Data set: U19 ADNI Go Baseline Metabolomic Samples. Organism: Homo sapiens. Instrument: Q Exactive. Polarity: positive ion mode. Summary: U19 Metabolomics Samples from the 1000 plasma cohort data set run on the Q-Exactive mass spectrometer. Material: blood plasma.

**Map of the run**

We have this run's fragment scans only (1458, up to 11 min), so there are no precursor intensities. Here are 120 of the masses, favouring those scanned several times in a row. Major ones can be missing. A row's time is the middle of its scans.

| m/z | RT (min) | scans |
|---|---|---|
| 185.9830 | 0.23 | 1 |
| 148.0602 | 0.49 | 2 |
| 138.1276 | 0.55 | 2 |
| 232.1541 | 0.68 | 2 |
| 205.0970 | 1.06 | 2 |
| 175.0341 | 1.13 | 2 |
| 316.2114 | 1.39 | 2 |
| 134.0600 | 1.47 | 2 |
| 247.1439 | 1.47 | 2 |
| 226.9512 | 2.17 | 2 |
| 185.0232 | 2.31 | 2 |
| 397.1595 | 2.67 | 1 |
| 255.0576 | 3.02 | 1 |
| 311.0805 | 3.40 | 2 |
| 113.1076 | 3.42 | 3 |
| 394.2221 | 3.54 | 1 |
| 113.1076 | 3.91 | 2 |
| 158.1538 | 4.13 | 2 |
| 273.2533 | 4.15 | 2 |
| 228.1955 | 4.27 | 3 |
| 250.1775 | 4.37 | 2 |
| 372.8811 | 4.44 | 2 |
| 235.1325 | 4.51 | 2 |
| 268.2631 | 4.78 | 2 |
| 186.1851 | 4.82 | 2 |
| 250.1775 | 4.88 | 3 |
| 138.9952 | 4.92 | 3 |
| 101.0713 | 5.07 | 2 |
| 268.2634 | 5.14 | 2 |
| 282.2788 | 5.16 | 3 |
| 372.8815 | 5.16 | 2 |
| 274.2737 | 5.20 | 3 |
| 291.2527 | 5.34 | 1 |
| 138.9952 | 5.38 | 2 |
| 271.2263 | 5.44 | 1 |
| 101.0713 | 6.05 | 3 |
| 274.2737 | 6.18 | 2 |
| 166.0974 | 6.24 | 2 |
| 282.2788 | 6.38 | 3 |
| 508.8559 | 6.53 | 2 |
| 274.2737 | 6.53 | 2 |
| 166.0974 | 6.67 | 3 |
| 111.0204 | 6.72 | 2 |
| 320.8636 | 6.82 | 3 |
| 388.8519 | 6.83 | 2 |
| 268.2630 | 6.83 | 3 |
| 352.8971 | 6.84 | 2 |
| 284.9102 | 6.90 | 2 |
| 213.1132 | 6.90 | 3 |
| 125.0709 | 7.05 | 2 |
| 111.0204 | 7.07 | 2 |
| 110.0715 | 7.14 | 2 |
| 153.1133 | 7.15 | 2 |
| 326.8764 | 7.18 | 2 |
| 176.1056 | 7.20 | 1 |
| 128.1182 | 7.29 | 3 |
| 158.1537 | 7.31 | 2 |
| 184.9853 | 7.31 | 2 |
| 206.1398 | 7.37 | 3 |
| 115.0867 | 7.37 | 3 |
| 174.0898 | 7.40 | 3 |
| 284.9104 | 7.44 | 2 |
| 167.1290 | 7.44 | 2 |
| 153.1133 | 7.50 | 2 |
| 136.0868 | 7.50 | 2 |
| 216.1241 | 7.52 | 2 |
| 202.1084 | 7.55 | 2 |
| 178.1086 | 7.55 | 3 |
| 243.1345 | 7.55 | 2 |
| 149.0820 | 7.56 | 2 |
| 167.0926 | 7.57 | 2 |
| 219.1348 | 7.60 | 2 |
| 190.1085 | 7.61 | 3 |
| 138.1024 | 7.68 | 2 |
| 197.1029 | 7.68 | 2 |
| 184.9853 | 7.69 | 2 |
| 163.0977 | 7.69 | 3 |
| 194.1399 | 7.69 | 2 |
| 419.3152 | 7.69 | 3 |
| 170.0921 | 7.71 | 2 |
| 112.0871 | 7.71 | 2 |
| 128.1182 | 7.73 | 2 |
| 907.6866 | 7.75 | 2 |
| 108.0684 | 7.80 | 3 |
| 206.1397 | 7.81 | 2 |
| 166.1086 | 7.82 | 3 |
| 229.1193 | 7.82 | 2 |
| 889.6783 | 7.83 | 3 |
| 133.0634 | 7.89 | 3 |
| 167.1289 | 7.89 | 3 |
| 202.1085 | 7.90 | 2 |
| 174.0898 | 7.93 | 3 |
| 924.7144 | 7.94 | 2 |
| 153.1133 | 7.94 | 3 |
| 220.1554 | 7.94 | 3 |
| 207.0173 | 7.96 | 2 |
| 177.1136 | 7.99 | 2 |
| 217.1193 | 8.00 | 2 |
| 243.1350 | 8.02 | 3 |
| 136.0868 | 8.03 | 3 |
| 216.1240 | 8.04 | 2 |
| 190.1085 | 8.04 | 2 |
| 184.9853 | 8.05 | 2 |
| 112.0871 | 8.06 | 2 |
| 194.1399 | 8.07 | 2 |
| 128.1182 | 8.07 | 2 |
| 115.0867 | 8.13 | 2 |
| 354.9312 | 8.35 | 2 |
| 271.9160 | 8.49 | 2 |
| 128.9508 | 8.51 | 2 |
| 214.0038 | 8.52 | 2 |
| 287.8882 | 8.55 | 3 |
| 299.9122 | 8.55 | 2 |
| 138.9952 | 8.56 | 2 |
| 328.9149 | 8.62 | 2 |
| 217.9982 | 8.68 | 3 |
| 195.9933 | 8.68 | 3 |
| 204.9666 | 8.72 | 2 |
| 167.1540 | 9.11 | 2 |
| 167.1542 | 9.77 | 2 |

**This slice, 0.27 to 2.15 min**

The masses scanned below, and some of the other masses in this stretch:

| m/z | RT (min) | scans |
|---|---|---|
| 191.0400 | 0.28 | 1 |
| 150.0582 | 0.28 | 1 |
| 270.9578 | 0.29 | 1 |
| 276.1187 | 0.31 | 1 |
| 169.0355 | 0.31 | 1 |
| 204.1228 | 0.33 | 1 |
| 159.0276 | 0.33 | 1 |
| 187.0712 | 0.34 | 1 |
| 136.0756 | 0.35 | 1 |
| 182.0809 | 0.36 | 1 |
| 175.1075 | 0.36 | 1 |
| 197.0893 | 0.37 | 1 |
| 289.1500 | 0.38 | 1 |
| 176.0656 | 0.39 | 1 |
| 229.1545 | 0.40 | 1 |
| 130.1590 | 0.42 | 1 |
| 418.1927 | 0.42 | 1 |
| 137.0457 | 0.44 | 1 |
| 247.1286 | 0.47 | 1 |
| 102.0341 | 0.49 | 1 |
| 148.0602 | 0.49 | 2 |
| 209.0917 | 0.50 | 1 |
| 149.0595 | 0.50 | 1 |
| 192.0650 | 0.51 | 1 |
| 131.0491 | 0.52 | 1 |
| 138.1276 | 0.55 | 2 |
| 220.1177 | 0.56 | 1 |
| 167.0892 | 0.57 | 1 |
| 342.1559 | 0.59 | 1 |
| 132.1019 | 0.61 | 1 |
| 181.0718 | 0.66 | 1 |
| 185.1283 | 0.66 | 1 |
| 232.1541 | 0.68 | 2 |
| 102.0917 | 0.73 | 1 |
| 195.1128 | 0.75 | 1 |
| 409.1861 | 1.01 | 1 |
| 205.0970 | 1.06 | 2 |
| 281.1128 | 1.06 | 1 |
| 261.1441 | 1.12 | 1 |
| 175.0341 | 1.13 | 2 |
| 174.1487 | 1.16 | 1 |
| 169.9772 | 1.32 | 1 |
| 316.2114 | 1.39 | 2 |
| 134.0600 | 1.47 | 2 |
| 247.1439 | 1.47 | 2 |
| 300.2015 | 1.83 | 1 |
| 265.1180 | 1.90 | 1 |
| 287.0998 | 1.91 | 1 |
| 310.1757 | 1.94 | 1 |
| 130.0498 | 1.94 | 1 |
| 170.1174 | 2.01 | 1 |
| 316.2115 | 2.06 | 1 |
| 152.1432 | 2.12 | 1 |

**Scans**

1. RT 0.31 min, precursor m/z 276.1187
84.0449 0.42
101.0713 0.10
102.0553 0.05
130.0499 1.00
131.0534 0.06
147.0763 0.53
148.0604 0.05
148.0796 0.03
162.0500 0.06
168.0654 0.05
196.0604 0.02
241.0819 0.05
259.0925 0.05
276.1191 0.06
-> Ion formula C10H18N3O6+; adduct and structure open.
Peaks:
- 84.0449 = C4H6NO+
- 101.0713 = C4H9N2O+
- 102.0553 = C4H8NO2+
- 130.0499 = C5H8NO3+
- 147.0763 = C5H11N2O3+
- 148.0604 = C5H10NO4+
- 168.0654 = C8H10NO3+
- 241.0819 = C10H13N2O5+ (loss of H2O + NH3)
- 259.0925 = C10H15N2O6+ (loss of NH3)
- 276.1191 = precursor

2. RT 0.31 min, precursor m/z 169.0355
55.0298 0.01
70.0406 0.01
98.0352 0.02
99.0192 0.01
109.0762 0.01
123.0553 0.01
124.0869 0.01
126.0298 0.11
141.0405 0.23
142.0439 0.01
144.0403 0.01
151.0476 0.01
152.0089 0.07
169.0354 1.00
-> [M+H]+, C5H4N4O3, c1(=O)[nH]c(=O)c2[nH]c(=O)[nH]c2[nH]1, Uric acid [level 2] Stereochemistry is not determined.
Peaks:
- 98.0352 = C3H4N3O+ (loss of C2HNO2)
- 99.0192 = C3H3N2O2+ (loss of C2H2N2O)
- 126.0298 = C4H4N3O2+ (loss of HNCO)
- 141.0405 = C4H5N4O2+ (loss of CO)
- 169.0354 = precursor

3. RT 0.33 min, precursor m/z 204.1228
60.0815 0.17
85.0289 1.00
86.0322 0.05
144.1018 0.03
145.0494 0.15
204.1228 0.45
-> [M]+ of Acetylcarnitine (C9H18NO4); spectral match. CC(=O)OC(CC(=O)O)C[N+](C)(C)C Stereochemistry is not determined. Compound class: Fatty Acyls.
Peaks:
- 60.0815 = C3H10N+ protonated trimethylamine
- 85.0289 = C4H5O2+ acylcarnitine marker
- 144.1018 = C7H14NO2+ (loss of C2H4O2)
- 145.0494 = C6H9O4+ from *CC(CC(=O)O)OC(C)=O
- 204.1228 = precursor

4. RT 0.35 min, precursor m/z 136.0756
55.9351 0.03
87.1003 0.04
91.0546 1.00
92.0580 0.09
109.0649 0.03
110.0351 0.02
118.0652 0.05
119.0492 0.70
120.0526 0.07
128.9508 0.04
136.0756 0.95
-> Ion formula C8H10NO+; adduct and structure open. May be an in-source fragment.
Peaks:
- 91.0546 = C7H7+ (loss of CH3NO)
- 118.0652 = C8H8N+ (loss of H2O)
- 119.0492 = C8H7O+ (loss of NH3)
- 136.0756 = precursor

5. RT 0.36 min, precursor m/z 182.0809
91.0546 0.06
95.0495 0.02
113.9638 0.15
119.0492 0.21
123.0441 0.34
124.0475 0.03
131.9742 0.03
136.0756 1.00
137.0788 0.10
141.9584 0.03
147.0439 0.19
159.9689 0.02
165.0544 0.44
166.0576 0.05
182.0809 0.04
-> Level 2: Tyrosine | C9H11NO3 | [M+H]+ | NC(Cc1ccc(O)cc1)C(=O)O.
Peaks:
- 91.0546 = C7H7+ (loss of C2H5NO3)
- 95.0495 = C6H7O+ (loss of C3H5NO2)
- 119.0492 = C8H7O+ (loss of CH5NO2)
- 123.0441 = C7H7O2+ (loss of C2H5NO)
- 136.0756 = C8H10NO+ (loss of CH2O2)
- 147.0439 = C9H7O2+ (loss of H2O + NH3)
- 165.0544 = C9H9O3+ (loss of NH3)
- 182.0809 = precursor

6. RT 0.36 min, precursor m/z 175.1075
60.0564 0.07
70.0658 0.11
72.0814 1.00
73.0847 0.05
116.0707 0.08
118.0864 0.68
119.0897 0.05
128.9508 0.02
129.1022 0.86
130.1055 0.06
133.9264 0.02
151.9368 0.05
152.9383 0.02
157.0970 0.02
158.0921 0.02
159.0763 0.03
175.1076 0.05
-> Putatively Gly-Val (C7H14N2O3, [M+H]+): CC(C)C(NC(=O)CN)C(=O)O Stereochemistry is not determined. Belongs to Organic acids and derivatives > Carboxylic acids and derivatives.
Peaks:
- 70.0658 = C4H8N+
- 72.0814 = C4H10N+ valine immonium
- 116.0707 = C5H10NO2+ from *NC(C(=O)O)C(C)C
- 118.0864 = C5H12NO2+ from *NC(C(=O)O)C(C)C
- 129.1022 = C6H13N2O+ (loss of CH2O2)
- 157.0970 = C7H13N2O2+ (loss of H2O)
- 159.0763 = C6H11N2O3+ (loss of CH4)
- 175.1076 = precursor

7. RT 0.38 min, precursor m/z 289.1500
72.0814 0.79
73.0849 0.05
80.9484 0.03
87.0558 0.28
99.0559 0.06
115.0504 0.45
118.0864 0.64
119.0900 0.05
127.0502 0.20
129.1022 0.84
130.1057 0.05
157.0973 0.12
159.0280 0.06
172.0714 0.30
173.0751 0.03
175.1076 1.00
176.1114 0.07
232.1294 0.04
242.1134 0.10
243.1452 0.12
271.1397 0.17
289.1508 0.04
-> Likely formula C11H20N4O5 ([M+H]+, ion C11H21N4O5+). Class: Polypeptides.
Peaks:
- 72.0814 = C4H10N+
- 87.0558 = C3H7N2O+
- 99.0559 = C4H7N2O+
- 115.0504 = C4H7N2O2+
- 118.0864 = C5H12NO2+
- 127.0502 = C5H7N2O2+
- 129.1022 = C6H13N2O+
- 157.0973 = C7H13N2O2+
- 159.0280 = C6H7O5+
- 172.0714 = C6H10N3O3+
- 175.1076 = C7H15N2O3+
- 232.1294 = C9H18N3O4+ (loss of C2H3NO)
- 242.1134 = C10H16N3O4+ (loss of CH5NO)
- 243.1452 = C10H19N4O3+ (loss of CH2O2)
- 271.1397 = C11H19N4O4+ (loss of H2O)
- 289.1508 = precursor
Candidates for C11H20N4O5 [M+H]+, with the chance of each:
- CC(C)C(NC(=O)CNC(=O)CNC(=O)CN)C(=O)O (in silico), p=22%
- none of these, p=78%

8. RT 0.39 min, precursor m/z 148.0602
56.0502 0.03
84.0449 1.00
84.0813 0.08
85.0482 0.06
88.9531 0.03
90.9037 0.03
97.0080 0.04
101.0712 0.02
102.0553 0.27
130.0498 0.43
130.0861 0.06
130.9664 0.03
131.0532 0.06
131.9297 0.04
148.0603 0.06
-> C5H9NO4, seen as [M+H]+. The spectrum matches glutamic acid, NC(CCC(=O)O)C(=O)O (MSI level 2). No standard was run, so an isomer is possible.
Peaks:
- 56.0502 = C3H6N+ (loss of C2H4O4)
- 84.0449 = C4H6NO+ (loss of CH2O2 + H2O)
- 102.0553 = C4H8NO2+ (loss of CH2O2)
- 130.0498 = C5H8NO3+ (loss of H2O)
- 148.0603 = precursor

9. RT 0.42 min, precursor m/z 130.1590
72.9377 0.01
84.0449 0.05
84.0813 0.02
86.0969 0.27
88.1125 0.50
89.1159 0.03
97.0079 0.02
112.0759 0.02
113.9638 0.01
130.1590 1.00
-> Ion formula C8H20N+; adduct and structure open. Class: Organonitrogen compounds.
Peaks:
- 86.0969 = C5H12N+ (loss of C3H8)
- 88.1125 = C5H14N+ (loss of C3H6)
- 130.1590 = precursor

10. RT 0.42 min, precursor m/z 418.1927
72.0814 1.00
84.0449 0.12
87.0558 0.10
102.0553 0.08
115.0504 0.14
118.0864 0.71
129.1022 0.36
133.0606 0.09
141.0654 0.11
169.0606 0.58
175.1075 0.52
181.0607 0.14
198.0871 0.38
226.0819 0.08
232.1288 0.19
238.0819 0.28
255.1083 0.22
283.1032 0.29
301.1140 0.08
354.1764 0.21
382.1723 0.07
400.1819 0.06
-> Likely formula C16H27N5O8 ([M+H]+, ion C16H28N5O8+).
Peaks:
- 72.0814 = C4H10N+
- 84.0449 = C4H6NO+
- 87.0558 = C3H7N2O+
- 102.0553 = C4H8NO2+
- 115.0504 = C4H7N2O2+
- 118.0864 = C5H12NO2+
- 129.1022 = C6H13N2O+
- 133.0606 = C4H9N2O3+
- 141.0654 = C6H9N2O2+
- 169.0606 = C7H9N2O3+
- 175.1075 = C7H15N2O3+
- 181.0607 = C8H9N2O3+
- 198.0871 = C8H12N3O3+
- 226.0819 = C9H12N3O4+
- 232.1288 = C9H18N3O4+
- 238.0819 = C10H12N3O4+
- 283.1032 = C11H15N4O5+
- 301.1140 = C11H17N4O6+
- 354.1764 = C15H24N5O5+ (loss of CH2O2 + H2O)
- 382.1723 = C16H24N5O6+ (loss of 2 H2O)
- 400.1819 = C16H26N5O7+ (loss of H2O)
Candidates for C16H27N5O8 [M+H]+, with the chance of each:
- CC(C)C(NC(=O)CNC(=O)CNC(=O)CNC(=O)C(N)CCC(=O)O)C(=O)O (in silico), p=21%
- none of these, p=79%

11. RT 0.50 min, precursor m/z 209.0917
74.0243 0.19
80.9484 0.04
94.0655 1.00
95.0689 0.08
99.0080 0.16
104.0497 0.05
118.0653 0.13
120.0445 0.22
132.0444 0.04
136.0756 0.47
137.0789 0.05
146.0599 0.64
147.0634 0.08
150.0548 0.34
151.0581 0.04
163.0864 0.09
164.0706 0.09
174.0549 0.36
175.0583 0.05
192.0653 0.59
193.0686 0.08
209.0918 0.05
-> Kynurenine, C10H12N2O3, [M+H]+, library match (level 2). SMILES Nc1ccccc1C(=O)CC(N)C(=O)O. (Organic oxygen compounds / Organooxygen compounds).
Peaks:
- 74.0243 = C2H4NO2+
- 94.0655 = C6H8N+ from *c1ccccc1N
- 99.0080 = C4H3O3+
- 104.0497 = C7H6N+
- 118.0653 = C8H8N+ (loss of C2H5NO3)
- 120.0445 = C7H6NO+ from *C(=O)c1ccccc1N
- 132.0444 = C8H6NO+ (loss of C2H7NO2)
- 136.0756 = C8H10NO+ from *CC(=O)c1ccccc1N
- 146.0599 = C9H8NO+ (loss of CH5NO2)
- 150.0548 = C8H8NO2+ (loss of C2H5NO)
- 163.0864 = C9H11N2O+ (loss of CH2O2)
- 164.0706 = C9H10NO2+ (loss of CH3NO)
- 174.0549 = C10H8NO2+ (loss of H2O + NH3)
- 192.0653 = C10H10NO3+ (loss of NH3)
- 209.0918 = precursor

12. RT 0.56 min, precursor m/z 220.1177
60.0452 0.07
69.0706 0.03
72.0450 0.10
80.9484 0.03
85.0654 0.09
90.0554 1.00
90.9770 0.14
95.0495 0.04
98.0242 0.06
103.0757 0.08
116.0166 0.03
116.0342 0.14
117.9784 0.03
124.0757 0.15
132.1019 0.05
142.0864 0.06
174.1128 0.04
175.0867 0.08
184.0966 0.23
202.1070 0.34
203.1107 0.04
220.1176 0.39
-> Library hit: pantothenic acid; C9H17NO5; [M+H]+; CC(C)(CO)C(O)C(=O)NCCC(=O)O.
Peaks:
- 69.0706 = C5H9+
- 72.0450 = C3H6NO+
- 85.0654 = C5H9O+
- 90.0554 = C3H8NO2+
- 95.0495 = C6H7O+
- 98.0242 = C4H4NO2+
- 103.0757 = C5H11O2+ from *C(O)C(C)(C)CO
- 116.0342 = C4H6NO3+ from *C(=O)NCCC(=O)O
- 124.0757 = C7H10NO+
- 142.0864 = C7H12NO2+ (loss of C2H6O3)
- 174.1128 = C8H16NO3+ (loss of CH2O2)
- 184.0966 = C9H14NO3+ (loss of 2 H2O)
- 202.1070 = C9H16NO4+ (loss of H2O)
- 220.1176 = precursor

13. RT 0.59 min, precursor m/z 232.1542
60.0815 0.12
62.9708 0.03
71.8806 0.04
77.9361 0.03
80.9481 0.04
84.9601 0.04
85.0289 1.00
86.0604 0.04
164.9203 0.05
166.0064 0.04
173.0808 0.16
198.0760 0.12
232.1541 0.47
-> Level 3: CAR 4:0 | C11H21NO4 | [M+H]+.
Peaks:
- 60.0815 = C3H10N+
- 85.0289 = C4H5O2+
- 173.0808 = C8H13O4+ (loss of C3H9N)
- 232.1541 = precursor

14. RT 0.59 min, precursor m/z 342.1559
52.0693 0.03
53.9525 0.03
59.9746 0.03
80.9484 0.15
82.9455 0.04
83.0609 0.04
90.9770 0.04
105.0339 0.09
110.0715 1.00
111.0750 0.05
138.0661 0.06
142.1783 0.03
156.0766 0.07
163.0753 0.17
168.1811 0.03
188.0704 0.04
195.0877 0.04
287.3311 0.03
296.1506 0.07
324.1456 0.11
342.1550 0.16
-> Tentative: His Trp from METLIN (C17H19N5O3, [M+H]+), NC(Cc1c[nH]cn1)C(=O)NC(Cc1c[nH]c2ccccc12)C(=O)O, or a close isomer. Compound class: Carboxylic acids and derivatives.
Peaks:
- 83.0609 = C4H7N2+
- 110.0715 = C5H8N3+
- 138.0661 = C6H8N3O+
- 156.0766 = C6H10N3O2+
- 188.0704 = C11H10NO2+
- 195.0877 = C8H11N4O2+
- 296.1506 = C16H18N5O+ (loss of CH2O2)
- 324.1456 = C17H18N5O2+ (loss of H2O)
- 342.1550 = precursor

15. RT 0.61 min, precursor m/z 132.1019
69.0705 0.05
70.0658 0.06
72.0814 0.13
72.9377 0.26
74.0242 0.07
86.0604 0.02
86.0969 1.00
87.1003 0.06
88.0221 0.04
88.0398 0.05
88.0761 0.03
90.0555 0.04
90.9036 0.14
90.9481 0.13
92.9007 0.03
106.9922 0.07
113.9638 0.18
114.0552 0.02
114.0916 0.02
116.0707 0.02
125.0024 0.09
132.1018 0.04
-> Likely formula C6H13NO2 ([M+H]+, ion C6H14NO2+). Class: Carboxylic acids and derivatives.
Peaks:
- 69.0705 = C5H9+ (loss of CH5NO2)
- 70.0658 = C4H8N+ (loss of C2H6O2)
- 72.0814 = C4H10N+ (loss of C2H4O2)
- 74.0242 = C2H4NO2+ (loss of C4H10)
- 86.0969 = C5H12N+ (loss of CH2O2)
- 88.0398 = C3H6NO2+ (loss of C3H8)
- 132.1018 = precursor
Candidates for C6H13NO2 [M+H]+, with the chance of each:
- Leucine, CC(C)CC(N)C(=O)O, p=28%
- Isoleucine, CCC(C)C(N)C(=O)O, p=12%
- Norleucine, CCCCC(N)C(=O)O, p=5%
- none of these, p=55%

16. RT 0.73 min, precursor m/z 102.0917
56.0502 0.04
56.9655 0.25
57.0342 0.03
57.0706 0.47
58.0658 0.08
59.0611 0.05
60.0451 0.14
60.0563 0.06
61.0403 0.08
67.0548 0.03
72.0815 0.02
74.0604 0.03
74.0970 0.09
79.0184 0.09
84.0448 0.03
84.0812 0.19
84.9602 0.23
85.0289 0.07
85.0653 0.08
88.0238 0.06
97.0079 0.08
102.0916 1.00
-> Ion formula C5H12NO+; adduct and structure open.
Peaks:
- 56.0502 = C3H6N+ (loss of C2H6O)
- 57.0342 = C3H5O+ (loss of C2H7N)
- 57.0706 = C4H9+ (loss of CH3NO)
- 58.0658 = C3H8N+ (loss of C2H4O)
- 60.0451 = C2H6NO+ (loss of C3H6)
- 67.0548 = C5H7+ (loss of H2O + NH3)
- 72.0815 = C4H10N+ (loss of CH2O)
- 74.0604 = C3H8NO+ (loss of C2H4)
- 74.0970 = C4H12N+ (loss of CO)
- 84.0812 = C5H10N+ (loss of H2O)
- 85.0653 = C5H9O+ (loss of NH3)
- 102.0916 = precursor

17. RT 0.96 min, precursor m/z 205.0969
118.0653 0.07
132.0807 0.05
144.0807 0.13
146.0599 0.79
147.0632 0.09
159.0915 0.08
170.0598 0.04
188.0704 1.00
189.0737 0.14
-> C11H12N2O2, seen as [M+H]+. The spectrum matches Tryptophan, NC(Cc1c[nH]c2ccccc12)C(=O)O (MSI level 2). Ambiguous: O=C(O)CNCc1c[nH]c2ccccc12 fits too.
Peaks:
- 118.0653 = C8H8N+ (loss of C3H5NO2)
- 132.0807 = C9H10N+ (loss of C2H3NO2)
- 144.0807 = C10H10N+ (loss of CH3NO2)
- 146.0599 = C9H8NO+ (loss of C2H5NO)
- 159.0915 = C10H11N2+ (loss of CH2O2)
- 170.0598 = C11H8NO+ (loss of H2O + NH3)
- 188.0704 = C11H10NO2+ (loss of NH3)

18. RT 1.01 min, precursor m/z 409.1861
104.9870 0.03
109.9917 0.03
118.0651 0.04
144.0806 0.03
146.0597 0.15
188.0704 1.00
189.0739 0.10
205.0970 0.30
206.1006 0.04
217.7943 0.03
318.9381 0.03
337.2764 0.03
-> Appears at about the same time as scan 17, and the two masses fit one molecule, C11H12N2O2, as [M+H]+ there and [2M+H]+ here. The ion is then C22H25N4O4+.
Peaks:
- 146.0597 = C9H8NO+
- 188.0704 = C11H10NO2+
- 205.0970 = C11H13N2O2+

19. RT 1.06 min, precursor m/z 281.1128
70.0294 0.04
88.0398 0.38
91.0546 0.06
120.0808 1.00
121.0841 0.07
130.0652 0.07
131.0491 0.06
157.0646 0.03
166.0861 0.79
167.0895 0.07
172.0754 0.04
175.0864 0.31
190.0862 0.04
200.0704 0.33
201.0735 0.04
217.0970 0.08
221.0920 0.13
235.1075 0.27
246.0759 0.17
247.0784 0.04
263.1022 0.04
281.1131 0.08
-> Asp-Phe, C13H16N2O5, [M+H]+, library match (level 2). SMILES NC(CC(=O)O)C(O)=NC(Cc1ccccc1)C(=O)O. Belongs to Organic acids and derivatives > Carboxylic acids and derivatives.
Peaks:
- 70.0294 = C3H4NO+
- 88.0398 = C3H6NO2+
- 91.0546 = C7H7+ benzyl/tropylium
- 120.0808 = C8H10N+ phenylalanine immonium
- 130.0652 = C9H8N+
- 131.0491 = C9H7O+
- 157.0646 = C11H9O+
- 166.0861 = C9H12NO2+
- 172.0754 = C11H10NO+
- 175.0864 = C10H11N2O+
- 190.0862 = C11H12NO2+ (loss of C2H5NO3)
- 200.0704 = C12H10NO2+
- 217.0970 = C12H13N2O2+ (loss of CH2O2 + H2O)
- 221.0920 = C11H13N2O3+ from *C(N)C(O)=NC(Cc1ccccc1)C(=O)O
- 235.1075 = C12H15N2O3+ (loss of CH2O2)
- 246.0759 = C13H12NO4+ (loss of H2O + NH3)
- 263.1022 = C13H15N2O4+ (loss of H2O)
- 281.1131 = precursor

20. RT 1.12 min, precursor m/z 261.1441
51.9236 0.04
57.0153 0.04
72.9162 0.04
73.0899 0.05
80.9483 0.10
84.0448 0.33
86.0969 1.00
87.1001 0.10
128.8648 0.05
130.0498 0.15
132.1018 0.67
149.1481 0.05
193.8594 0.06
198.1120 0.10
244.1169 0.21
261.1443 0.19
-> Neutral formula C11H20N2O5 ([M+H]+); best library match gamma-Glutamylleucine, SMILES CC(C)CC(N=C(O)CCC(N)C(=O)O)C(=O)O. Isomers are not excluded.
Peaks:
- 84.0448 = C4H6NO+
- 86.0969 = C5H12N+
- 130.0498 = C5H8NO3+
- 132.1018 = C6H14NO2+
- 198.1120 = C10H16NO3+ (loss of CH5NO2)
- 261.1443 = precursor

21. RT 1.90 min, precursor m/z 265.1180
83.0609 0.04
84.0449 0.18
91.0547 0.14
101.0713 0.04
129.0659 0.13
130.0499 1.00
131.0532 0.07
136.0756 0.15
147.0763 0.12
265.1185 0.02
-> [M+H]+, C13H16N2O4, N=C(O)CCC(N=C(O)Cc1ccccc1)C(=O)O, Phenylacetylglutamine [level 2].
Peaks:
- 83.0609 = C4H7N2+
- 84.0449 = C4H6NO+
- 91.0547 = C7H7+ benzyl/tropylium
- 101.0713 = C4H9N2O+
- 129.0659 = C5H9N2O2+
- 130.0499 = C5H8NO3+ from *C(CCC(=N)O)C(=O)O
- 136.0756 = C8H10NO+ from *N=C(O)Cc1ccccc1
- 147.0763 = C5H11N2O3+
- 265.1185 = precursor

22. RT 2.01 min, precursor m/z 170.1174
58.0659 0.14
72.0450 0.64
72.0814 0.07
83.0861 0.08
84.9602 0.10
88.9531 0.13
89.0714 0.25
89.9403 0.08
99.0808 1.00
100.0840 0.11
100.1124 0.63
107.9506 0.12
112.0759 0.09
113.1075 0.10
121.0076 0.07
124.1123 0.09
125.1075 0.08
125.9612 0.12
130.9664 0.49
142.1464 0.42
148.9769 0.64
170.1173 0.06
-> Likely formula C9H15NO2 ([M+H]+, ion C9H16NO2+).
Peaks:
- 58.0659 = C3H8N+
- 72.0450 = C3H6NO+ (loss of C6H10O)
- 72.0814 = C4H10N+ (loss of C5H6O2)
- 83.0861 = C6H11+ (loss of C3H5NO2)
- 99.0808 = C6H11O+ (loss of C3H5NO)
- 100.1124 = C6H14N+ (loss of C3H2O2)
- 112.0759 = C6H10NO+ (loss of C3H6O)
- 124.1123 = C8H14N+ (loss of CH2O2)
- 170.1173 = precursor
Candidates for C9H15NO2 [M+H]+, with the chance of each:
- Diacetone acrylamide, C=CC(=O)NC(C)(C)CC(C)=O, p=24%
- N-prop-2-enoylhexanamide, C=CC(=O)NC(=O)CCCCC, p=5%
- none of these, p=71%

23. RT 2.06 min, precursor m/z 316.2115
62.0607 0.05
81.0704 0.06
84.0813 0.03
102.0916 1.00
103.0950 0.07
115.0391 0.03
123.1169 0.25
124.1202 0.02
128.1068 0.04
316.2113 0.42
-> Likely formula C16H29NO5 ([M+H]+, ion C16H30NO5+). Class: Fatty Acyls.
Peaks:
- 62.0607 = C2H8NO+
- 81.0704 = C6H9+
- 102.0916 = C5H12NO+
- 123.1169 = C9H15+
- 316.2113 = precursor
Candidates for C16H29NO5 [M+H]+, with the chance of each:
- COC(=O)CCC(=O)OCCN1C(C)(C)CC(O)CC1(C)C, p=11%
- CC1(C)CC(OC(=O)CCCC(=O)O)CC(C)(C)N1CCO (in silico), p=3%
- COC(=O)CCC(=O)OC1CC(C)(C)N(CCO)C(C)(C)C1 (in silico), p=3%
- none of these, p=83%

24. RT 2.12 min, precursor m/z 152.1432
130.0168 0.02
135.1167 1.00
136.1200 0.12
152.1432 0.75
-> Ion formula C10H18N+; adduct and structure open.
Peaks:
- 135.1167 = C10H15+ (loss of NH3)
- 152.1432 = precursor

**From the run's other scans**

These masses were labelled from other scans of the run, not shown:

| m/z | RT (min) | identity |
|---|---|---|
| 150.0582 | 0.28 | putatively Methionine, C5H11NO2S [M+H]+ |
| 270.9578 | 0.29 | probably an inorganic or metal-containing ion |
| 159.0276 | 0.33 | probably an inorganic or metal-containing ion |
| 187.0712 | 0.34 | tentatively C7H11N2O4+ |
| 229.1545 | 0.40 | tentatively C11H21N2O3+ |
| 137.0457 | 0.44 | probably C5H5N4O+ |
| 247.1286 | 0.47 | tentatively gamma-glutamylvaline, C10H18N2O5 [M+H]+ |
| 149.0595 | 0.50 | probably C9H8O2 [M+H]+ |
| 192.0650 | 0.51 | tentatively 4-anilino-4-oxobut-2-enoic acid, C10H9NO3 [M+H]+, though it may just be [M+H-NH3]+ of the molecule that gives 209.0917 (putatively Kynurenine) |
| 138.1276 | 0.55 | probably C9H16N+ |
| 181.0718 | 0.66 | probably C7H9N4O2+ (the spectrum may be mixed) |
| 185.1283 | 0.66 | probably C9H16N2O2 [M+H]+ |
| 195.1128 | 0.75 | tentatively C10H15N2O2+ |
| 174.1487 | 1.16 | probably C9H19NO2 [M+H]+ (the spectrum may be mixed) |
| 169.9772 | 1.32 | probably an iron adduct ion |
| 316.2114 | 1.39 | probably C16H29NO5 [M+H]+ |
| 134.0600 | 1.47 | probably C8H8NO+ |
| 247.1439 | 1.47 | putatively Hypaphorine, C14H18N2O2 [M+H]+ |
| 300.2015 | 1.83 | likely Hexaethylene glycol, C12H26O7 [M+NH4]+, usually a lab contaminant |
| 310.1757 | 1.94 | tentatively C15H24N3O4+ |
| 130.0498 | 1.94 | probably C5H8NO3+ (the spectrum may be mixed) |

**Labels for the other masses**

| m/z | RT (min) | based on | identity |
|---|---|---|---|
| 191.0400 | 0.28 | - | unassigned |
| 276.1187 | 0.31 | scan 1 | C10H18N3O6+ |
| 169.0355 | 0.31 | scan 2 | putatively Uric acid, C5H4N4O3 [M+H]+ |
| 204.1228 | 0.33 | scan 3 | putatively Acetylcarnitine, C9H18NO4 [M]+ |
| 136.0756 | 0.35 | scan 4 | C8H10NO+ |
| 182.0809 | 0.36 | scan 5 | putatively Tyrosine, C9H11NO3 [M+H]+ |
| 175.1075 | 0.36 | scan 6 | putatively Gly-Val, C7H14N2O3 [M+H]+ |
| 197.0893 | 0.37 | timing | probably [M+Na]+ of the molecule that gives 175.1075 (putatively Gly-Val) |
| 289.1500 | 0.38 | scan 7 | probably C11H20N4O5 [M+H]+ |
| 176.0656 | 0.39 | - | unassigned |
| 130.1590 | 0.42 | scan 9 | C8H20N+ |
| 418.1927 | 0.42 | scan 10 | probably C16H27N5O8 [M+H]+ |
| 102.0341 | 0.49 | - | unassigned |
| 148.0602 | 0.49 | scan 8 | putatively glutamic acid, C5H9NO4 [M+H]+ |
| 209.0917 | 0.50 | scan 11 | putatively Kynurenine, C10H12N2O3 [M+H]+ |
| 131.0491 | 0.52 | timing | probably [M+H-H2O]+ of the molecule that gives 149.0595 (C9H8O2) |
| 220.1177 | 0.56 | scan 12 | putatively pantothenic acid, C9H17NO5 [M+H]+ |
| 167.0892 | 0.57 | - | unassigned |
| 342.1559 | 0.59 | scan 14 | tentatively His Trp from METLIN or an isomer, C17H19N5O3 [M+H]+ |
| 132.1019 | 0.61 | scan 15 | probably C6H13NO2 [M+H]+ |
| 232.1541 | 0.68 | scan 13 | CAR 4:0, C11H21NO4 [M+H]+ |
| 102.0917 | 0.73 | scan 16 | C5H12NO+ |
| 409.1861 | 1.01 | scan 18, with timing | probably [2M+H]+ of the molecule that gives 205.0970 (putatively Tryptophan or an isomer) |
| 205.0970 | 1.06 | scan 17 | putatively Tryptophan or an isomer, C11H12N2O2 [M+H]+ |
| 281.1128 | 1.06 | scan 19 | putatively Asp-Phe, C13H16N2O5 [M+H]+ |
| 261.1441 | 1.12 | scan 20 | putatively gamma-Glutamylleucine or an isomer, C11H20N2O5 [M+H]+ |
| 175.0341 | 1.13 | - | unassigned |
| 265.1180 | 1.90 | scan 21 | putatively Phenylacetylglutamine, C13H16N2O4 [M+H]+ |
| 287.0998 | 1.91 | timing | probably [M+Na]+ of the molecule that gives 265.1180 (putatively Phenylacetylglutamine) |
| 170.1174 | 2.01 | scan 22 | probably C9H15NO2 [M+H]+ |
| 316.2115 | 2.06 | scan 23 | probably C16H29NO5 [M+H]+ |
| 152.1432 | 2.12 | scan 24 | C10H18N+ |

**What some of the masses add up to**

- At 0.36 min, 2 masses probably come from one molecule, putatively Gly-Val (C7H14N2O3): 175.1075 [M+H]+ and 197.0893 [M+Na]+.
- At 0.50 min, 2 masses probably come from one molecule, C9H8O2: 149.0595 [M+H]+ and 131.0491 [M+H-H2O]+.
- At 1.06 min, 2 masses probably come from one molecule, putatively Tryptophan or an isomer (C11H12N2O2): 205.0970 [M+H]+ and 409.1861 [2M+H]+.
- At 1.90 min, 2 masses probably come from one molecule, putatively Phenylacetylglutamine (C13H16N2O4): 265.1180 [M+H]+ and 287.0998 [M+Na]+.